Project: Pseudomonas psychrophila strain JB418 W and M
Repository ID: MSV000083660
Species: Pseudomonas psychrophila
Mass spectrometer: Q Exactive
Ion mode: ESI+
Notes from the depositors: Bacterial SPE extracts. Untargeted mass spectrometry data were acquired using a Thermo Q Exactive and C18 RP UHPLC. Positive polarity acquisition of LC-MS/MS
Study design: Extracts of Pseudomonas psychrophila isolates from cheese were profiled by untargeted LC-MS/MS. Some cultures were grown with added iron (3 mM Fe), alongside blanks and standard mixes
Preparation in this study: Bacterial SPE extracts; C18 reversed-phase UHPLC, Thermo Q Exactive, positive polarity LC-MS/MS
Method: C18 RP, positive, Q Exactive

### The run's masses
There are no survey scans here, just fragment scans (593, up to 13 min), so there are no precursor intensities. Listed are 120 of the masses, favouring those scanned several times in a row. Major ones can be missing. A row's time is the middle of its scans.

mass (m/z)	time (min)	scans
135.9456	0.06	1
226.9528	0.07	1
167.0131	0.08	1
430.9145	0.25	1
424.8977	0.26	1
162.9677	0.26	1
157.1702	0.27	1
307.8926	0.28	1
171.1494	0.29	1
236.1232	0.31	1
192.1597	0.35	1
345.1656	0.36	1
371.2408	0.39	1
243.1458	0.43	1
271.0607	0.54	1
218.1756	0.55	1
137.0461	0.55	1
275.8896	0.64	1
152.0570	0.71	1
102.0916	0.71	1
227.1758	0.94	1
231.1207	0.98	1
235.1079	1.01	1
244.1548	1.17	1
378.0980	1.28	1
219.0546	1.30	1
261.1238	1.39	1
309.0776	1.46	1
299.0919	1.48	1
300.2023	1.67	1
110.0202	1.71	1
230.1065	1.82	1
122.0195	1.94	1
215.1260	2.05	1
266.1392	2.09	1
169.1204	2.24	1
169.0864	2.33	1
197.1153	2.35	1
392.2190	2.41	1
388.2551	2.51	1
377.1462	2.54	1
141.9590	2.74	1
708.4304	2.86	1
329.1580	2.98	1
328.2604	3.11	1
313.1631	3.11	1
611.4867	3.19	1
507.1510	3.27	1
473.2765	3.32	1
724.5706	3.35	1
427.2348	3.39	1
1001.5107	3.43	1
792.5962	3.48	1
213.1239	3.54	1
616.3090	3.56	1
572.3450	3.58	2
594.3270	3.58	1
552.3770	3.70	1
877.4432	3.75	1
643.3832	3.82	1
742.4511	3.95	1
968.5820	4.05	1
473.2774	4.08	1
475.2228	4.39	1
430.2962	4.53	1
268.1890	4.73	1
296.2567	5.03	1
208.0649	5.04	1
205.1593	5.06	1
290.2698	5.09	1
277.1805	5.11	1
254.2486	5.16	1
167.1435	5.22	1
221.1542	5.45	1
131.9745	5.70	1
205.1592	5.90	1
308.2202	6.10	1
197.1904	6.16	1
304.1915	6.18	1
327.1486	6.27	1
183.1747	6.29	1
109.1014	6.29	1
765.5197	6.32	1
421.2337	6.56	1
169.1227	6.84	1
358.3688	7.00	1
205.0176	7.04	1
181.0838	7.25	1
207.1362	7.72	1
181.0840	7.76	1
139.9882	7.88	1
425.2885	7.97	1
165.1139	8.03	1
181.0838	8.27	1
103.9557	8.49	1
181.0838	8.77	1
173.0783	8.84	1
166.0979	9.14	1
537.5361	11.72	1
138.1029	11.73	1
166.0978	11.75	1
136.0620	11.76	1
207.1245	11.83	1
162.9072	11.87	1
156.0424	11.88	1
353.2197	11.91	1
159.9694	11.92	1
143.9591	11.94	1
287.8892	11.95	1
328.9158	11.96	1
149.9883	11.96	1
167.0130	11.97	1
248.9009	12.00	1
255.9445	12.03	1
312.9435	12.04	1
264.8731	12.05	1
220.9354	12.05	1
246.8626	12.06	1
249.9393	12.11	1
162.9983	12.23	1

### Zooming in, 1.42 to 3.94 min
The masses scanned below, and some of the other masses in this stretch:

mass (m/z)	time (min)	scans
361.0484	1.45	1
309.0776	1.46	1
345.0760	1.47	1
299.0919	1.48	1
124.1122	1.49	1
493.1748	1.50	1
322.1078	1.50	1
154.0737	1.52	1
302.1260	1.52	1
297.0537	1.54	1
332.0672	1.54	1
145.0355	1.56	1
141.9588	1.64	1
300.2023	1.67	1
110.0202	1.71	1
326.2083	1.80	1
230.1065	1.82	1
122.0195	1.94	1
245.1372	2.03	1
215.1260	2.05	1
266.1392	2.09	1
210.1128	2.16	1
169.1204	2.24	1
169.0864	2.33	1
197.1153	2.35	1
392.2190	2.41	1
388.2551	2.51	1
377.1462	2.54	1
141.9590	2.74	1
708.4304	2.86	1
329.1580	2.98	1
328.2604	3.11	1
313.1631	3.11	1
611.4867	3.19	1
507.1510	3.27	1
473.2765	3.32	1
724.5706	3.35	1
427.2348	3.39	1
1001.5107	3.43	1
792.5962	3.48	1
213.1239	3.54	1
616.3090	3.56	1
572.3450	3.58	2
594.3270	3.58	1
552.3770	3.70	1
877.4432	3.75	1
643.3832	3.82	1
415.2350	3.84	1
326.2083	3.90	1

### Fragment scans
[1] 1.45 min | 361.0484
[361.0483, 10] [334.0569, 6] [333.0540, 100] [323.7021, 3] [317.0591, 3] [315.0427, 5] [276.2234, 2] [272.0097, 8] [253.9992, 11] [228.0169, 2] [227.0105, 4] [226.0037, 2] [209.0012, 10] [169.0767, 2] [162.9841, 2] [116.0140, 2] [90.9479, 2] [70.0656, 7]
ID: Neutral losses: CO to 333.0540. Fragments with one fitting formula: 70.0656 C4H8N+.

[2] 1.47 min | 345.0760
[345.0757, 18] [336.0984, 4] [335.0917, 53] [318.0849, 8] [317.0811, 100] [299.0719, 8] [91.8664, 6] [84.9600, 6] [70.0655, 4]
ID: Ion formula probably C21H13O5+.
Peak assignments: 317.0811: C20H13O4+ loss of CO; 345.0757: C21H13O5+ (precursor)

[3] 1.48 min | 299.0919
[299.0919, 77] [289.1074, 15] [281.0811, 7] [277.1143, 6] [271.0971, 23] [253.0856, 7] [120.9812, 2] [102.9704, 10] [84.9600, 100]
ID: Likely calcium adduct ion: CaC11H19N2O5+.

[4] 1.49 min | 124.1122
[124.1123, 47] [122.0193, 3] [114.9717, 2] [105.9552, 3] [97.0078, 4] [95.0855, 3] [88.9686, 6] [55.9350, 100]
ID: Ion formula probably C8H14N+. Possibly formed in the source. Much of the strong signal is not assigned to this ion.

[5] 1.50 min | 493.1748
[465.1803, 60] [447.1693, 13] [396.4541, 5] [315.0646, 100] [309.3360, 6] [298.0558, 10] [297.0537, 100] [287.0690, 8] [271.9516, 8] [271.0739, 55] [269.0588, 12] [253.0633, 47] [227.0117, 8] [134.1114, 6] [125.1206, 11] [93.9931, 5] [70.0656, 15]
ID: Neutral losses: CO to 465.1803, CH2O2 to 447.1693. Fragments with one fitting formula: 70.0656 C4H8N+. Commonly read as 70.0656 (proline immonium), though other structures fit.

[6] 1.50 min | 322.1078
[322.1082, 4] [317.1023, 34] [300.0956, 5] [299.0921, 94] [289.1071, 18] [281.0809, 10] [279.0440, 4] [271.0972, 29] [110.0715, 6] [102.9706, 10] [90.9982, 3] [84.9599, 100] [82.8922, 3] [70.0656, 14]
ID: Likely calcium adduct ion: CaC13H20N3O4+.

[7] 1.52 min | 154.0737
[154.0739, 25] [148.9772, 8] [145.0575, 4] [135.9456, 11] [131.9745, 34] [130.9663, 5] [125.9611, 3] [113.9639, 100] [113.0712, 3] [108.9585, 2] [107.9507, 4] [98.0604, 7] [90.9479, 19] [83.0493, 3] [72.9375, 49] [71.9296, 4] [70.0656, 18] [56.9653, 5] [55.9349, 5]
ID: Fragments with one fitting formula: 98.0604 C5H8NO+.

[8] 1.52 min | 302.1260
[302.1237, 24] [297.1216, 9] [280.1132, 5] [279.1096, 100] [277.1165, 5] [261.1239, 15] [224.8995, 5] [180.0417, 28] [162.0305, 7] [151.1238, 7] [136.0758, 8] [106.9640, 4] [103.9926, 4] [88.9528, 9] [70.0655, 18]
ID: Fragments with one fitting formula: 136.0758 C8H10NO+, 70.0655 C4H8N+. Commonly read as 70.0655 (proline immonium), though other structures fit.

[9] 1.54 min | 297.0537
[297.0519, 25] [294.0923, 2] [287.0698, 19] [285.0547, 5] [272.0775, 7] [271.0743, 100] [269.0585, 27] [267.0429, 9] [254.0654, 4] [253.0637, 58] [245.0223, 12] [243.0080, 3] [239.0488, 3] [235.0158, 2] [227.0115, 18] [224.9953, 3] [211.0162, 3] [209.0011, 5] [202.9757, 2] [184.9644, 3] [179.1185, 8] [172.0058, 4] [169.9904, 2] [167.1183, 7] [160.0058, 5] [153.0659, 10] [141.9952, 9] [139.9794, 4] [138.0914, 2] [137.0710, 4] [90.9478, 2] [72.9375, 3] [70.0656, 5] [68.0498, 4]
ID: Likely iron adduct ion: FeC11H17N2O4+.

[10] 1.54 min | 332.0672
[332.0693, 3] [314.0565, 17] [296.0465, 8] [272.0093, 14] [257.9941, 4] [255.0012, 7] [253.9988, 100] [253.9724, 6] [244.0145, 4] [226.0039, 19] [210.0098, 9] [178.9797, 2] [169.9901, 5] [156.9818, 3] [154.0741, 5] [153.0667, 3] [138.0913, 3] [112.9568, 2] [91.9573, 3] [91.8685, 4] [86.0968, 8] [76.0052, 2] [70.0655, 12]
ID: Neutral losses: H2O to 314.0565. Fragments with one fitting formula: 86.0968 C5H12N+, 70.0655 C4H8N+.

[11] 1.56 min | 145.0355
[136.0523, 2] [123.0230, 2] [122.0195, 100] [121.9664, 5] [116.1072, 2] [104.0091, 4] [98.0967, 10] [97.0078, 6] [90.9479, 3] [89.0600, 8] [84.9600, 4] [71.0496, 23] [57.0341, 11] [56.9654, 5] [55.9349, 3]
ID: Fragments with one fitting formula: 71.0496 C4H7O+.

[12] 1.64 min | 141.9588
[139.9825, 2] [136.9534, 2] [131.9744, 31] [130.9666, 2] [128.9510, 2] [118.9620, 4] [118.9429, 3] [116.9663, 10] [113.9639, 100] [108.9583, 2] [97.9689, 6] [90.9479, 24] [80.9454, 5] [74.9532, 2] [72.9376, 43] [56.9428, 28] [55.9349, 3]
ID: Reads as inorganic or metal-containing ion.

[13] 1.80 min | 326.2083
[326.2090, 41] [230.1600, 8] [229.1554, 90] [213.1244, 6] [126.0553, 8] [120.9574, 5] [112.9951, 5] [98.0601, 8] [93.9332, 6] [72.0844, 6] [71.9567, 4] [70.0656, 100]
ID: Tentatively Pro-Pro-Ile, CCC(C)C(NC(=O)C1CCCN1C(=O)C1CCCN1)C(=O)O or a related isomer (C16H27N3O4, [M+H]+).
Candidates for C16H27N3O4 [M+H]+, with the chance of each: 0.05 Pro-Pro-Ile, CCC(C)C(NC(=O)C1CCCN1C(=O)C1CCCN1)C(=O)O; 0.05 Pro-Pro-Leu, CC(C)CC(NC(=O)C1CCCN1C(=O)C1CCCN1)C(=O)O; 0.90 not listed
Peak assignments: 70.0656: C4H8N+; 98.0601: C5H8NO+; 126.0553: C6H8NO2+; 213.1244: C10H17N2O3+; 229.1554: C11H21N2O3+ loss of C5H7NO; 326.2090: C16H28N3O4+ (precursor)

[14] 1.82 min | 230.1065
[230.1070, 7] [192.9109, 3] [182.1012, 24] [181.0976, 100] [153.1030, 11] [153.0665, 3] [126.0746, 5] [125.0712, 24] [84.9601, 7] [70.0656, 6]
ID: Fragments with one fitting formula: 153.1030 C8H13N2O+, 125.0712 C6H9N2O+, 70.0656 C4H8N+.

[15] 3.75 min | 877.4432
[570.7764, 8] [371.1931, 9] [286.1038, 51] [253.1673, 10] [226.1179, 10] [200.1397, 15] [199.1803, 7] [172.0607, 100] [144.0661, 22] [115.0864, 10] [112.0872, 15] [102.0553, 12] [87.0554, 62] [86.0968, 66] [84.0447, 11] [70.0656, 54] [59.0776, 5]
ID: Likely formula C39H60N10O13 ([M+H]+, ion C39H61N10O13+).
Peak assignments: 70.0656: C4H8N+; 84.0447: C4H6NO+; 86.0968: C5H12N+; 87.0554: C3H7N2O+; 102.0553: C4H8NO2+; 112.0872: C5H10N3+; 115.0864: C5H11N2O+; 144.0661: C6H10NO3+; 172.0607: C7H10NO4+; 199.1803: C11H23N2O+; 200.1397: C9H18N3O2+; 226.1179: C8H14N6O2+•; 286.1038: C11H16N3O6+; 371.1931: C16H27N4O6+

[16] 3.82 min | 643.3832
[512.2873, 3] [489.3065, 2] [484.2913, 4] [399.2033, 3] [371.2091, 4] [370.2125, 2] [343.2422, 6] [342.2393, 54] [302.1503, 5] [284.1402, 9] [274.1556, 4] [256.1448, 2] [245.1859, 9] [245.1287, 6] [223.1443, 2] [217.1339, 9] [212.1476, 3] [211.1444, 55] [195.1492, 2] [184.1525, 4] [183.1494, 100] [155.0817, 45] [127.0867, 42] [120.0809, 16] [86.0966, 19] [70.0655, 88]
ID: Likely formula C33H50N6O7 ([M+H]+, ion C33H51N6O7+). Likely class: Polypeptides.
Candidates for C33H50N6O7 [M+H]+, with the chance of each: 0.20 CCC(C)C(NC(=O)C(NC(=O)C1CCCN1C(=O)C(Cc1ccccc1)NC(=O)C1CCCN1C(=O)CN)C(C)CC)C(=O)O; 0.08 CCC(C)C(NC(=O)C1CCCN1C(=O)C(Cc1ccccc1)NC(=O)C1CCCN1C(=O)CN)C(=O)NC(CC(C)C)C(=O)O; 0.72 not listed
Peak assignments: 70.0655: C4H8N+; 86.0966: C5H12N+; 120.0809: C8H10N+; 127.0867: C6H11N2O+; 155.0817: C7H11N2O2+; 183.1494: C10H19N2O+; 211.1444: C11H19N2O2+; 217.1339: C13H17N2O+; 245.1287: C14H17N2O2+; 245.1859: C12H25N2O3+; 284.1402: C16H18N3O2+; 302.1503: C16H20N3O3+; 342.2393: C17H32N3O4+

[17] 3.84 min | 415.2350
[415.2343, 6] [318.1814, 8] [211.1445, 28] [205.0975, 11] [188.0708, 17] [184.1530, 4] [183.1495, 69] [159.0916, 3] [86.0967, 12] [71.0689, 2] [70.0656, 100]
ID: Likely formula C22H30N4O4 ([M+H]+, ion C22H31N4O4+).
Candidates for C22H30N4O4 [M+H]+, with the chance of each: 0.23 CC(C)CC(NC(=O)C1CCCN1)C(=O)NC(Cc1c[nH]c2ccccc12)C(=O)O; 0.10 CCC(C)C(NC(=O)C1CCCN1)C(=O)NC(Cc1c[nH]c2ccccc12)C(=O)O; 0.67 not listed
Peak assignments: 70.0656: C4H8N+; 86.0967: C5H12N+; 183.1495: C10H19N2O+; 188.0708: C11H10NO2+; 205.0975: C11H13N2O2+; 211.1445: C11H19N2O2+; 318.1814: C17H24N3O3+ loss of C5H7NO; 415.2343: C22H31N4O4+ (precursor)

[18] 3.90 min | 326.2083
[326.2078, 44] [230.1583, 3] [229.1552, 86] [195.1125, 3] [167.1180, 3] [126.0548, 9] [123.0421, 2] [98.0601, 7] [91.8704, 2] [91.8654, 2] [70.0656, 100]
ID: Tentatively Pro-Pro-Ile, CCC(C)C(NC(=O)C1CCCN1C(=O)C1CCCN1)C(=O)O or a related isomer (C16H27N3O4, [M+H]+).
Candidates for C16H27N3O4 [M+H]+, with the chance of each: 0.05 Pro-Pro-Ile, CCC(C)C(NC(=O)C1CCCN1C(=O)C1CCCN1)C(=O)O; 0.05 Pro-Pro-Leu, CC(C)CC(NC(=O)C1CCCN1C(=O)C1CCCN1)C(=O)O; 0.90 not listed
Peak assignments: 70.0656: C4H8N+; 98.0601: C5H8NO+; 126.0548: C6H8NO2+; 229.1552: C11H21N2O3+ loss of C5H7NO; 326.2078: C16H28N3O4+ (precursor)

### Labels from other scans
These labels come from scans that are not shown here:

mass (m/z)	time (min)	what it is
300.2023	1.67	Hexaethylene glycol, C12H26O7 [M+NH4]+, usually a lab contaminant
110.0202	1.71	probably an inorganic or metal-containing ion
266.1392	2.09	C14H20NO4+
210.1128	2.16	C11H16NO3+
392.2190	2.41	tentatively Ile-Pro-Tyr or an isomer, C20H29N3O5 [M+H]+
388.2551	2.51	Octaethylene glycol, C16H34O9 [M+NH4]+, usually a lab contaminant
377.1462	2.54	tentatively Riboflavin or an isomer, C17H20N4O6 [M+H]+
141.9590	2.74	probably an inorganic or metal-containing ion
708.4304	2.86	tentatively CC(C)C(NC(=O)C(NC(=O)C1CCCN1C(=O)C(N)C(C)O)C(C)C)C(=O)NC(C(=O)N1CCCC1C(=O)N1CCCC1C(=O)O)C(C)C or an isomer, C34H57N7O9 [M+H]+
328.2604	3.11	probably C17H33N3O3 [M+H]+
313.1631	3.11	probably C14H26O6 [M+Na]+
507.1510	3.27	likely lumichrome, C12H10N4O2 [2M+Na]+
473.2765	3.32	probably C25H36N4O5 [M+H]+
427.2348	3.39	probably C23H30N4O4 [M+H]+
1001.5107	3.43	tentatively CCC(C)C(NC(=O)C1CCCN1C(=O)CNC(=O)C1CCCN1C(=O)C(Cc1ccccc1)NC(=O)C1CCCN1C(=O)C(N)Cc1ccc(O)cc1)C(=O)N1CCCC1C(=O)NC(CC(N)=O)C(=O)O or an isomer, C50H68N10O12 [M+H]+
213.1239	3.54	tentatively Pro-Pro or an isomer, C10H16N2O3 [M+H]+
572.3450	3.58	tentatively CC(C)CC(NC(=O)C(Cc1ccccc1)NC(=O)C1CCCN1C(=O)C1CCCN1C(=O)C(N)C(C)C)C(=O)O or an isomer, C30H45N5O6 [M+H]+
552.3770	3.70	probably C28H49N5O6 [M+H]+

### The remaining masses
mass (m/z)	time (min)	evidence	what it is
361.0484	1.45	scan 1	unassigned
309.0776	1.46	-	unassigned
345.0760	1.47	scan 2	tentatively C21H13O5+
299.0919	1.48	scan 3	probably a calcium adduct ion
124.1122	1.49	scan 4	tentatively C8H14N+ (the spectrum may be mixed)
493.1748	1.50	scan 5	unassigned
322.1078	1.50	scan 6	probably a calcium adduct ion
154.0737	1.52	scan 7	unassigned
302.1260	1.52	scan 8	unassigned
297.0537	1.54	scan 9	probably an iron adduct ion
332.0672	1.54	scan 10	unassigned
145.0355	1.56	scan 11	unassigned
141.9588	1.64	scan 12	probably an inorganic or metal-containing ion
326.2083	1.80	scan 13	tentatively Pro-Pro-Ile or an isomer, C16H27N3O4 [M+H]+
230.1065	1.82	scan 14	unassigned
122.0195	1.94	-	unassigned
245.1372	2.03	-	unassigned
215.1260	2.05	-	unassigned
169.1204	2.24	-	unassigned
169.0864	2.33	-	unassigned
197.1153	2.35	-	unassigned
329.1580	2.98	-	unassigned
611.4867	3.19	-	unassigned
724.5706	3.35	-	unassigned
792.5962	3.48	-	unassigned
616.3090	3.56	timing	probably [M+2Na-H]+ of the molecule that gives 572.3450 (C30H45N5O6)
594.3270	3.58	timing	probably [M+Na]+ of the molecule that gives 572.3450 (C30H45N5O6)
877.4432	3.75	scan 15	probably C39H60N10O13 [M+H]+
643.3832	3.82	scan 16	probably C33H50N6O7 [M+H]+
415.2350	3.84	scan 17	probably C22H30N4O4 [M+H]+
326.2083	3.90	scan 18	tentatively Pro-Pro-Ile or an isomer, C16H27N3O4 [M+H]+

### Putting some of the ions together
- At 3.58 min, 3 masses probably come from one molecule, tentatively CC(C)CC(NC(=O)C(Cc1ccccc1)NC(=O)C1CCCN1C(=O)C1CCCN1C(=O)C(N)C(C)C)C(=O)O or an isomer (C30H45N5O6): 572.3450 [M+H]+, 594.3270 [M+Na]+ and 616.3090 [M+2Na-H]+.